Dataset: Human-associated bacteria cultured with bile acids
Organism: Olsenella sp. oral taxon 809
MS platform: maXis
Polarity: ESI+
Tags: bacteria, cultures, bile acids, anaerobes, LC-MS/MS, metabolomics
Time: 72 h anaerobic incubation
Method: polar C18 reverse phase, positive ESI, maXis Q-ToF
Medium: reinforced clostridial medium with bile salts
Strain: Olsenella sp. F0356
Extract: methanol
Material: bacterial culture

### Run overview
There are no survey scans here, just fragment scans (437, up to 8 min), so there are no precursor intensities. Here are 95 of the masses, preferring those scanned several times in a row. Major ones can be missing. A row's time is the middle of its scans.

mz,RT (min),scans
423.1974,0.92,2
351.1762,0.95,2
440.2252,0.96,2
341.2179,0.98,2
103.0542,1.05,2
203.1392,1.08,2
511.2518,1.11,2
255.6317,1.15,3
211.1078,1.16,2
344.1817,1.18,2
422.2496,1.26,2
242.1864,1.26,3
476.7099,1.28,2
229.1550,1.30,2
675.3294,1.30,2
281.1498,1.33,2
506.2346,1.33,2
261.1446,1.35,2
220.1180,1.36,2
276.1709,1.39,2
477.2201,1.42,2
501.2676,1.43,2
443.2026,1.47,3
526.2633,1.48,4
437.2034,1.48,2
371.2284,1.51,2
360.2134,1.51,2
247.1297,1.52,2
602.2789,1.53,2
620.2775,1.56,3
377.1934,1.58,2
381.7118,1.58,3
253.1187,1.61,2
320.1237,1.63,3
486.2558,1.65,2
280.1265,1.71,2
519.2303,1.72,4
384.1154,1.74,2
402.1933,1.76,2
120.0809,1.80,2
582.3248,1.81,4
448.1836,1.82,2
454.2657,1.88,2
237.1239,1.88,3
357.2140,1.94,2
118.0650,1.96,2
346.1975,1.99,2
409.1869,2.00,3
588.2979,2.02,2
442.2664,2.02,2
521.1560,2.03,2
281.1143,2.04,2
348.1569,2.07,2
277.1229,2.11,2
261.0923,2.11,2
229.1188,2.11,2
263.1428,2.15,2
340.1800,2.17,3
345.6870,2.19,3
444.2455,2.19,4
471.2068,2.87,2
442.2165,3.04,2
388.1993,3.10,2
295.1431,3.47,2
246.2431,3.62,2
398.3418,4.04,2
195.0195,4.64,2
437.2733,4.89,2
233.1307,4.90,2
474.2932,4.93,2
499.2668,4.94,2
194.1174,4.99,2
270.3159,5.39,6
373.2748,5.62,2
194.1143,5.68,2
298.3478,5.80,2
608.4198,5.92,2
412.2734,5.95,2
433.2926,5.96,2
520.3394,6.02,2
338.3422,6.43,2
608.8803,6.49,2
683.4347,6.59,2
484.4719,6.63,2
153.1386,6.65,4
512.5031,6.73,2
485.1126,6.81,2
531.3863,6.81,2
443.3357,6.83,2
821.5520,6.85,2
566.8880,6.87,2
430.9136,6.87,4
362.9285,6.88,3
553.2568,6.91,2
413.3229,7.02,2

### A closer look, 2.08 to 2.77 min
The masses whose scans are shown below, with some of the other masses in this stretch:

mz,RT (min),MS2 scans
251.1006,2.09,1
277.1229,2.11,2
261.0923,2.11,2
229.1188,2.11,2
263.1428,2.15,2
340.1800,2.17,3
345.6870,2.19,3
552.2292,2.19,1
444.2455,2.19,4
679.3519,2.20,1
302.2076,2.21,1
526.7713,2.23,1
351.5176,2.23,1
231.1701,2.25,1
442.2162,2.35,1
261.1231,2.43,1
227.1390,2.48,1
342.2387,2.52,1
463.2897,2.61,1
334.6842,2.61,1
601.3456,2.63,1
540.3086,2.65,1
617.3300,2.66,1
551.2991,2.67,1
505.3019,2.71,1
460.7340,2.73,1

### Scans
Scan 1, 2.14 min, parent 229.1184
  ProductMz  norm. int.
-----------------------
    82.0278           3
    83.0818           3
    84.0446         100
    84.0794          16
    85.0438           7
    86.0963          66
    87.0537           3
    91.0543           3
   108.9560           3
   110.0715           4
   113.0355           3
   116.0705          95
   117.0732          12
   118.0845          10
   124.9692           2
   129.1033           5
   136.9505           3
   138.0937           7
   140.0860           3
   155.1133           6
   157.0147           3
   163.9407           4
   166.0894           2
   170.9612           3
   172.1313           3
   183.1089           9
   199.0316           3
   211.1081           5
The ion is C10H17N2O4+. A better scan would help confirm this. Estimated probability 0.94.
Assigned peaks:
211.1081: C10H15N2O3+ loss of H2O
116.0705: C5H10NO2+
86.0963: C5H12N+
84.0446: C4H6NO+

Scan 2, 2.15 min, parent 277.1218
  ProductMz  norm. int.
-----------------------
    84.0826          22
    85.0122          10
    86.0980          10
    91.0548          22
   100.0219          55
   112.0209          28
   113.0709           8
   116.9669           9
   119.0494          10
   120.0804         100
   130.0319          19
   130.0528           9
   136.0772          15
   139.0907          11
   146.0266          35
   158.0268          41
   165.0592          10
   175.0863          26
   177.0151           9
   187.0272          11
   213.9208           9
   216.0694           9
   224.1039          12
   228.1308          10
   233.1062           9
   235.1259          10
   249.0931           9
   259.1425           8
Tentative formulas, best first: C11H21N2O4S+ 0.62. Top candidate: [M+H]+ of C11H20N2O4S. Assuming C11H21N2O4S+: peaks explained: 216.0694 C9H14NO3S+, 175.0863 C10H11N2O+, 158.0268 C6H8NO2S+, 146.0266 C5H8NO2S+, 130.0319 C5H8NOS+, 120.0804 C8H10N+, 119.0494 C8H7O+, 113.0709 C5H9N2O+, 112.0209 C5H6NS+, 100.0219 C4H6NS+, 91.0548 C7H7+. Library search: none.

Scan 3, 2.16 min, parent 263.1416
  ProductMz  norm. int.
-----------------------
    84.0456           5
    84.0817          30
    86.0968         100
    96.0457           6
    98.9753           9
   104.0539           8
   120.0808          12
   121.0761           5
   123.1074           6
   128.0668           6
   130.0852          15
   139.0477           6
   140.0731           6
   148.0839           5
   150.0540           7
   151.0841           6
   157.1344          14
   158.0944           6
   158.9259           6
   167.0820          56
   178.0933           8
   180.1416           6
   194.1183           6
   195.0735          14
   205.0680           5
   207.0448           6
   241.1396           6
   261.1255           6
Tentative composition C11H23N2O3S+. Estimated probability 0.53.
Assigned peaks:
194.1183: C11H16NO2+
167.0820: C8H11N2O2+
157.1344: C8H17N2O+
121.0761: C7H9N2+
120.0808: C8H10N+
104.0539: C4H10NS+
86.0968: C5H12N+
84.0817: C5H10N+

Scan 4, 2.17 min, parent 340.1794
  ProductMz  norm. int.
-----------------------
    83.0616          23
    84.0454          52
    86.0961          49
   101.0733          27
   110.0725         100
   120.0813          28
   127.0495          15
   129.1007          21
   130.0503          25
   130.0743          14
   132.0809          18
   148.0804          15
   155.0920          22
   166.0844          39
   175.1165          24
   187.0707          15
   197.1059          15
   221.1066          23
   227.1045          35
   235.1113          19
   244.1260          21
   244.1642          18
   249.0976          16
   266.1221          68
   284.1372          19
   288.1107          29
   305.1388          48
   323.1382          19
Low-mass fragments fit 155.0920 C6H11N4O+, 132.0809 C9H10N+, 130.0503 C5H8NO3+, 127.0495 C5H7N2O2+, 120.0813 C8H10N+, 86.0961 C5H12N+, 84.0454 C4H6NO+. Often a marker: 120.0813 (phenylalanine immonium), 86.0961 (leucine or isoleucine immonium), 84.0454 (glutamate or glutamine fragment); isomers are possible. No confident formula. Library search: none.

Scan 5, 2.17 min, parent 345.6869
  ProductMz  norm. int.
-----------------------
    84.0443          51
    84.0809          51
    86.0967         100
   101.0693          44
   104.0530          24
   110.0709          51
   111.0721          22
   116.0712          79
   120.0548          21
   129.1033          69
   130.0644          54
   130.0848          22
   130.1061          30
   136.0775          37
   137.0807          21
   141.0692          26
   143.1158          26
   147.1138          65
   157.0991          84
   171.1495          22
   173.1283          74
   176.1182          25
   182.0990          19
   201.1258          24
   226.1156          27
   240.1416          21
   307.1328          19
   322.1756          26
Low-mass fragments fit 141.0692 C11H9+, 130.0644 C9H8N+, 129.1033 C6H13N2O+, 120.0548 C6H6N3+, 116.0712 C5H10NO2+, 110.0709 C5H8N3+, 86.0967 C5H12N+, 84.0809 C5H10N+, 84.0443 C4H6NO+. Often a marker: 130.0644 (indole methylene), 110.0709 (histidine immonium), 86.0967 (leucine or isoleucine immonium); isomers are possible. No confident formula. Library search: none.

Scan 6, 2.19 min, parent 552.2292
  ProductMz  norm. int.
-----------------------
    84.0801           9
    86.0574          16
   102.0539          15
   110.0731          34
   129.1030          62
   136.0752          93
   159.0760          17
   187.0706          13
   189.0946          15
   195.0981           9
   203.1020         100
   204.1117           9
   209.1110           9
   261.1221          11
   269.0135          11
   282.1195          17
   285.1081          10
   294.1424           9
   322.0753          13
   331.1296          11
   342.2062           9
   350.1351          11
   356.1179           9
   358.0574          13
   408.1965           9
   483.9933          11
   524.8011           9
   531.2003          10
Likely formula C24H33N5O10 ([M+H]+, ion C24H34N5O10+). Estimated probability 0.89. Class: Polypeptides. A better scan would help confirm this.
Assigned peaks:
408.1965: C16H30N3O9+
350.1351: C16H20N3O6+
342.2062: C21H28NO3+
331.1296: C17H19N2O5+
285.1081: C12H17N2O6+
269.0135: C5H7N3O10+•
203.1020: C8H15N2O4+
195.0981: C6H15N2O5+
187.0706: C7H11N2O4+
159.0760: C6H11N2O3+
136.0752: C8H10NO+
129.1030: C6H13N2O+
84.0801: C5H10N+
Candidates for C24H33N5O10 [M+H]+, with the chance of each:
44% CC(NC(=O)C(N)CC(=O)O)C(=O)NC(Cc1ccc(O)cc1)C(=O)N1CCCC1C(=O)NC(CO)C(=O)O
56% none of these

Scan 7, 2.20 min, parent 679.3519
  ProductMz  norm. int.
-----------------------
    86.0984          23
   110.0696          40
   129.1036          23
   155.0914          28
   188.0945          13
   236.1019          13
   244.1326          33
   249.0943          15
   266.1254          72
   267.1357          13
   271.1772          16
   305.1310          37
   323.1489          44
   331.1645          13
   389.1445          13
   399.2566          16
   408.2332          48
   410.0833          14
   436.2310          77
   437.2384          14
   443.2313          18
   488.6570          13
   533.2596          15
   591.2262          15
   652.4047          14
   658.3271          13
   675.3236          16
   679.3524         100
Tentative composition C29H47N10O9+. Estimated probability 0.55.
Assigned peaks:
679.3524: precursor
410.0833: C14H14N6O9+•
271.1772: C12H23N4O3+
266.1254: C11H16N5O3+
244.1326: C15H18NO2+
188.0945: C11H12N2O+•
Candidates for C29H46N10O9 [M+H]+, with the chance of each:
22% CC(C)CC(NC(=O)CNC(=O)C(CCC(N)=O)NC(=O)C(N)Cc1cnc[nH]1)C(=O)N1CCCC1C(=O)NC(CCC(N)=O)C(=O)O
78% none of these

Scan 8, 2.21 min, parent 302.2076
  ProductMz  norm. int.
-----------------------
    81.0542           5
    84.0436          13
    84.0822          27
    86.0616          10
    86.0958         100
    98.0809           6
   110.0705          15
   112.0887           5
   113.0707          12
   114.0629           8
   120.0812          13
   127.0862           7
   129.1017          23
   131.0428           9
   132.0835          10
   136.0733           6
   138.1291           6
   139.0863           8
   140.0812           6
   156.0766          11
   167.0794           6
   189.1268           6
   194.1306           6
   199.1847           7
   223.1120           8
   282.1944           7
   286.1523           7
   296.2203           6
Tentative composition C14H28N3O4+. Estimated probability 0.80.
Assigned peaks:
189.1268: C13H17O+
156.0766: C6H10N3O2+
140.0812: C6H10N3O+
139.0863: C7H11N2O+
129.1017: C6H13N2O+
127.0862: C6H11N2O+
120.0812: C8H10N+
113.0707: C5H9N2O+
110.0705: C5H8N3+
86.0958: C5H12N+
84.0436: C4H6NO+
Candidates for C14H27N3O4 [M+H]+, with the chance of each:
14% Leu-Gly-Ile, CCC(C)C(NC(=O)CNC(=O)C(N)CC(C)C)C(=O)O
10% Ile-Gly-Ile, CCC(C)C(N)C(=O)NCC(=O)NC(C(=O)O)C(C)CC
9% Leu-Ile-Gly, CCC(C)C(NC(=O)C(N)CC(C)C)C(=O)NCC(=O)O
5% CC(C)CC(N)C(=O)NCC(=O)NC(CC(C)C)C(=O)O
62% none of these

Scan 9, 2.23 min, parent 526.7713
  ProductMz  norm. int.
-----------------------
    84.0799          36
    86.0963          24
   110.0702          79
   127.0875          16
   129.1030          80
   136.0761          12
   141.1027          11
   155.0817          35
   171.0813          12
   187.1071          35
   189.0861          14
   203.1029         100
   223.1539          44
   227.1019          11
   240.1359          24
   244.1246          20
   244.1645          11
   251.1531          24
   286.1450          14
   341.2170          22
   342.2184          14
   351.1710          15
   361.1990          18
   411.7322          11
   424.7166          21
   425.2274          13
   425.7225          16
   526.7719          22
Low-mass fragments fit 141.1027 C7H13N2O+, 136.0761 C8H10NO+, 129.1030 C6H13N2O+, 127.0875 C6H11N2O+, 86.0963 C5H12N+, 84.0799 C5H10N+. Often a marker: 86.0963 (leucine or isoleucine immonium), 84.0799 (lysine or pipecolate immonium); isomers are possible. No confident formula. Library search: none.

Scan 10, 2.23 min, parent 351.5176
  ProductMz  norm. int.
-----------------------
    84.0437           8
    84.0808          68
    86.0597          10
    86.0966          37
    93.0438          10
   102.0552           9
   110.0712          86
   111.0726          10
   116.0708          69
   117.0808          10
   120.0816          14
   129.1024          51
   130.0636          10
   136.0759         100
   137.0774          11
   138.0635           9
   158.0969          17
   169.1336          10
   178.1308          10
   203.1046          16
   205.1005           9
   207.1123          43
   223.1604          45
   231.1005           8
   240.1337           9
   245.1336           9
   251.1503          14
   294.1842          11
Low-mass fragments fit 136.0759 C8H10NO+, 120.0816 C8H10N+, 116.0708 C5H10NO2+, 110.0712 C5H8N3+, 102.0552 C4H8NO2+, 86.0966 C5H12N+, 86.0597 C4H8NO+, 84.0808 C5H10N+, 84.0437 C4H6NO+. Often a marker: 136.0759 (tyrosine immonium), 110.0712 (histidine immonium), 86.0966 (leucine or isoleucine immonium); isomers are possible. No confident formula. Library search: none.

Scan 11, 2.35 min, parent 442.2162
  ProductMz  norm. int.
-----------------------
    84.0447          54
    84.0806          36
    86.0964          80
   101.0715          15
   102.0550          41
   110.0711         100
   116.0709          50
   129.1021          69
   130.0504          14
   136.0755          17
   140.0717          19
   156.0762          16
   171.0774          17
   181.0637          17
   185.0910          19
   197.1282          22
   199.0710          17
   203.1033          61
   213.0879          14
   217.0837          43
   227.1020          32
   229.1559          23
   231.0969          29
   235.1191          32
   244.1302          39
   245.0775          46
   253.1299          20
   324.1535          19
Low-mass fragments fit 156.0762 C6H10N3O2+, 140.0717 C7H10NO2+, 130.0504 C5H8NO3+, 116.0709 C5H10NO2+, 110.0711 C5H8N3+, 102.0550 C4H8NO2+, 101.0715 C4H9N2O+, 86.0964 C5H12N+, 84.0806 C5H10N+, 84.0447 C4H6NO+. Often a marker: 110.0711 (histidine immonium), 86.0964 (leucine or isoleucine immonium), 84.0806 (lysine or pipecolate immonium); isomers are possible. No confident formula. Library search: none.

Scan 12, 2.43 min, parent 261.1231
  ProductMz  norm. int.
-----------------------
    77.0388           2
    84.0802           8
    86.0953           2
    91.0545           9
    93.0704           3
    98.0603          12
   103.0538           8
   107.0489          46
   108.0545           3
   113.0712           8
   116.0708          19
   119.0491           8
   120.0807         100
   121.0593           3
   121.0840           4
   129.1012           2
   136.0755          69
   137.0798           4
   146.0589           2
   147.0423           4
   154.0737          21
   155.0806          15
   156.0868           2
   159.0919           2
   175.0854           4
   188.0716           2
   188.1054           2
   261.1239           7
[M+H]+ of C14H16N2O3; probably cyclo(tyrosyl-prolyl), O=C1NC(Cc2ccc(O)cc2)C(=O)N2CCCC12 or a near isomer. Estimated probability 0.85. Class: Carboxylic acids and derivatives.
Assigned peaks:
261.1239: precursor
154.0737: C7H10N2O2+•
136.0755: C8H10NO+
120.0807: C8H10N+
119.0491: C8H7O+
116.0708: C5H10NO2+
113.0712: C5H9N2O+
107.0489: C7H7O+
103.0538: C8H7+
98.0603: C5H8NO+
91.0545: C7H7+
84.0802: C5H10N+

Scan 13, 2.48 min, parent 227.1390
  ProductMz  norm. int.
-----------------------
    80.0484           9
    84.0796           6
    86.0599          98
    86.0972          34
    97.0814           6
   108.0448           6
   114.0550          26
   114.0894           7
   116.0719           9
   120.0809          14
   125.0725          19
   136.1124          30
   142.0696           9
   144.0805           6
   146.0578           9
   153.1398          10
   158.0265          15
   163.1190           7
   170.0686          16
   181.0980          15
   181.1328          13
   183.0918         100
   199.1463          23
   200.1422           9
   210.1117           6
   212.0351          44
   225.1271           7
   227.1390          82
The ion is C11H19N2O3+. A better scan would help confirm this. Estimated probability 0.97.
Assigned peaks:
227.1390: precursor
210.1117: C11H16NO3+ loss of NH3
181.1328: C10H17N2O+ loss of CH2O2
181.0980: C9H13N2O2+ loss of C2H6O
170.0686: C7H10N2O3+•
144.0805: C10H10N+
136.1124: C9H14N+ loss of C2H5NO3
120.0809: C8H10N+
114.0550: C5H8NO2+
108.0448: C6H6NO+
86.0972: C5H12N+
86.0599: C4H8NO+
Candidates for C11H18N2O3 [M+H]+, with the chance of each:
31% cyclo(L-Leu-L-4-Hyp), CC(C)CC1NC(=O)C2CC(O)CN2C1=O
10% cyclo(2-Hydroxy-Pro-Leu), CC(C)CC1NC(=O)C2(O)CCCN2C1=O
8% Staphyloamide A, CCC(C)C1NC(=O)C2(O)CCCN2C1=O
51% none of these

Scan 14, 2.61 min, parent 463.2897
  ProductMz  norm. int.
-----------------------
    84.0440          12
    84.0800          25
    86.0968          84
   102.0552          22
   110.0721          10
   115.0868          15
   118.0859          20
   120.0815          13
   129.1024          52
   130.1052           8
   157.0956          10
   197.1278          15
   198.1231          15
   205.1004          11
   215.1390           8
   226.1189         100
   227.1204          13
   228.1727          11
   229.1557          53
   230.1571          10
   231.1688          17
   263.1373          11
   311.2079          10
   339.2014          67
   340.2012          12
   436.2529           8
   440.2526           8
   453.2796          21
Low-mass fragments fit 120.0815 C8H10N+, 118.0859 C5H12NO2+, 115.0868 C5H11N2O+, 102.0552 C4H8NO2+, 86.0968 C5H12N+, 84.0800 C5H10N+, 84.0440 C4H6NO+. Often a marker: 86.0968 (leucine or isoleucine immonium), 84.0800 (lysine or pipecolate immonium); isomers are possible. No confident formula. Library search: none.

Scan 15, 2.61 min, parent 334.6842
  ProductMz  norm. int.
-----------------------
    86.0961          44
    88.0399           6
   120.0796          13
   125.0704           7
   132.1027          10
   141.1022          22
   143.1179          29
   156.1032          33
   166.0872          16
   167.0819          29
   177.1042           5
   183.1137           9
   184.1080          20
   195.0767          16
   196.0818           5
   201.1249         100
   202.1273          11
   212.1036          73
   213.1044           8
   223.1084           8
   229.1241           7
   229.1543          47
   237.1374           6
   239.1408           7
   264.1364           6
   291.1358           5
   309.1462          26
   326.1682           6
Low-mass fragments fit 132.1027 C6H14NO2+, 88.0399 C3H6NO2+, 86.0961 C5H12N+. Often a marker: 86.0961 (leucine or isoleucine immonium); isomers are possible. No confident formula. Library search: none.

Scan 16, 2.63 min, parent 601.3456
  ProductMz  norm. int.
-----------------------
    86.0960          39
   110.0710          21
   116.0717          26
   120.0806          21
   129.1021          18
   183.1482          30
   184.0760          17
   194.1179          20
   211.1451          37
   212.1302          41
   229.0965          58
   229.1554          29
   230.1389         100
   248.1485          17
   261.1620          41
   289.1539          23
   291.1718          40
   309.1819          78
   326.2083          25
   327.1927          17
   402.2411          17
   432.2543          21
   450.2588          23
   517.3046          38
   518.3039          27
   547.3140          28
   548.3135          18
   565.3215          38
Likely formula C28H48N4O10 ([M+H]+, ion C28H49N4O10+). Estimated probability 0.73.
Assigned peaks:
565.3215: C28H45N4O8+ loss of 2 H2O
547.3140: C28H43N4O7+ loss of 3 H2O
517.3046: C27H41N4O6+
450.2588: C23H36N3O6+
432.2543: C16H38N3O10+
402.2411: C24H34O5+•
327.1927: C16H27N2O5+
326.2083: C16H28N3O4+
309.1819: C16H25N2O4+
291.1718: C16H23N2O3+
289.1539: C16H21N2O3+
248.1485: C11H22NO5+
230.1389: C11H20NO4+
229.1554: C11H21N2O3+
229.0965: C13H13N2O2+
212.1302: C14H16N2+•
211.1451: C11H19N2O2+
194.1179: C11H16NO2+
184.0760: C12H10NO+
129.1021: C6H13N2O+
120.0806: C8H10N+
116.0717: C5H10NO2+
110.0710: C5H8N3+
86.0960: C5H12N+

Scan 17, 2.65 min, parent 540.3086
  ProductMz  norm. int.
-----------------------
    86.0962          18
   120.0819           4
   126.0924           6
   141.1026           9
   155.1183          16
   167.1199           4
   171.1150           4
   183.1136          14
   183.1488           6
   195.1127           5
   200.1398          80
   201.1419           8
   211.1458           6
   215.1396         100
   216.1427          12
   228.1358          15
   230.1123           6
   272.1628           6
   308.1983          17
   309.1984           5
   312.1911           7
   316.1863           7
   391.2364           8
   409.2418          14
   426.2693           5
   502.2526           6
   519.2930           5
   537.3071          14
Low-mass fragments fit 155.1183 C8H15N2O+, 141.1026 C7H13N2O+, 126.0924 C7H12NO+, 86.0962 C5H12N+. Often a marker: 86.0962 (leucine or isoleucine immonium); isomers are possible. No confident formula. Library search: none.

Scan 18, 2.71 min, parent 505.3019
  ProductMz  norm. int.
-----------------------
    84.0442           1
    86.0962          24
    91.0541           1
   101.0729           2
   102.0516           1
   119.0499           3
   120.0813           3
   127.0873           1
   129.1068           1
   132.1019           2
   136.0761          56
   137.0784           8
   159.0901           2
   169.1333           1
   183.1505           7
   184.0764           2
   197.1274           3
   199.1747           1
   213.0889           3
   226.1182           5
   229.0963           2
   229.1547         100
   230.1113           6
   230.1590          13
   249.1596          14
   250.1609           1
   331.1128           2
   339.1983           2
Tentatively CCC(C)C(NC(=O)C1CCCN1C(=O)C(NC(=O)C(N)Cc1ccc(O)cc1)C(C)CC)C(=O)O or a related isomer (C26H40N4O6, [M+H]+). Estimated probability 0.53.
Assigned peaks:
249.1596: C14H21N2O2+
229.1547: C11H21N2O3+
226.1182: C10H16N3O3+
136.0761: C8H10NO+
86.0962: C5H12N+
Candidates for C26H40N4O6 [M+H]+, with the chance of each:
38% CCC(C)C(NC(=O)C1CCCN1C(=O)C(NC(=O)C(N)Cc1ccc(O)cc1)C(C)CC)C(=O)O
3% CCC(C)C(NC(=O)C1CCCN1C(=O)C(CC(C)C)NC(=O)C(N)Cc1ccc(O)cc1)C(=O)O (in silico)
3% CCC(C)C(NC(=O)C(N)Cc1ccc(O)cc1)C(=O)N1CCCC1C(=O)NC(CC(C)C)C(=O)O (in silico)
56% none of these

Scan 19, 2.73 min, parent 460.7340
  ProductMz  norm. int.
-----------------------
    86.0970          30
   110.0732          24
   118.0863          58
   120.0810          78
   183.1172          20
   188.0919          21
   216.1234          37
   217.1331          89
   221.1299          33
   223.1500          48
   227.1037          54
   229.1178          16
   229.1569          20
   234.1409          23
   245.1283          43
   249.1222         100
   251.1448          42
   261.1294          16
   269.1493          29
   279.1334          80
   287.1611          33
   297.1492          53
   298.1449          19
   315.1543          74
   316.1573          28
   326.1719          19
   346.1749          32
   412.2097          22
Low-mass fragments fit 120.0810 C8H10N+, 118.0863 C5H12NO2+, 86.0970 C5H12N+. Often a marker: 120.0810 (phenylalanine immonium), 86.0970 (leucine or isoleucine immonium); isomers are possible. No confident formula. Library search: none.

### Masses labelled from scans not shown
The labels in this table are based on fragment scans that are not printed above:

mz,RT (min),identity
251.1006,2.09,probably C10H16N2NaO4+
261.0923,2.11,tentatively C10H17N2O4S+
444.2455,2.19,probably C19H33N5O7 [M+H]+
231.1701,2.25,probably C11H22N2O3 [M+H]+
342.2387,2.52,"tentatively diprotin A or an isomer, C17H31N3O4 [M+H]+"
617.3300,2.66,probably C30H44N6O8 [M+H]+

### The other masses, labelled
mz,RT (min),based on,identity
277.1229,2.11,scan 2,unassigned
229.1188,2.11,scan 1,probably C10H17N2O4+
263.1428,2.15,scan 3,tentatively C11H23N2O3S+
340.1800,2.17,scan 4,unassigned
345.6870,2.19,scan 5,unassigned
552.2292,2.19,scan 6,probably C24H33N5O10 [M+H]+
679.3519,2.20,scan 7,tentatively C29H47N10O9+
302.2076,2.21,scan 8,tentatively C14H28N3O4+
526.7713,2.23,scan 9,unassigned
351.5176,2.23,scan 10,unassigned
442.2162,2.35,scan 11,unassigned
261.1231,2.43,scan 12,"likely cyclo(tyrosyl-prolyl) or an isomer, C14H16N2O3 [M+H]+"
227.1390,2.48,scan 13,probably C11H19N2O3+
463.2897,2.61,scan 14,unassigned
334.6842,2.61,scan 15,unassigned
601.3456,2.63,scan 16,probably C28H48N4O10 [M+H]+
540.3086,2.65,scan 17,unassigned
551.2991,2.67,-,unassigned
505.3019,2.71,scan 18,"tentatively CCC(C)C(NC(=O)C1CCCN1C(=O)C(NC(=O)C(N)Cc1ccc(O)cc1)C(C)CC)C(=O)O or an isomer, C26H40N4O6 [M+H]+"
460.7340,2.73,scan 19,unassigned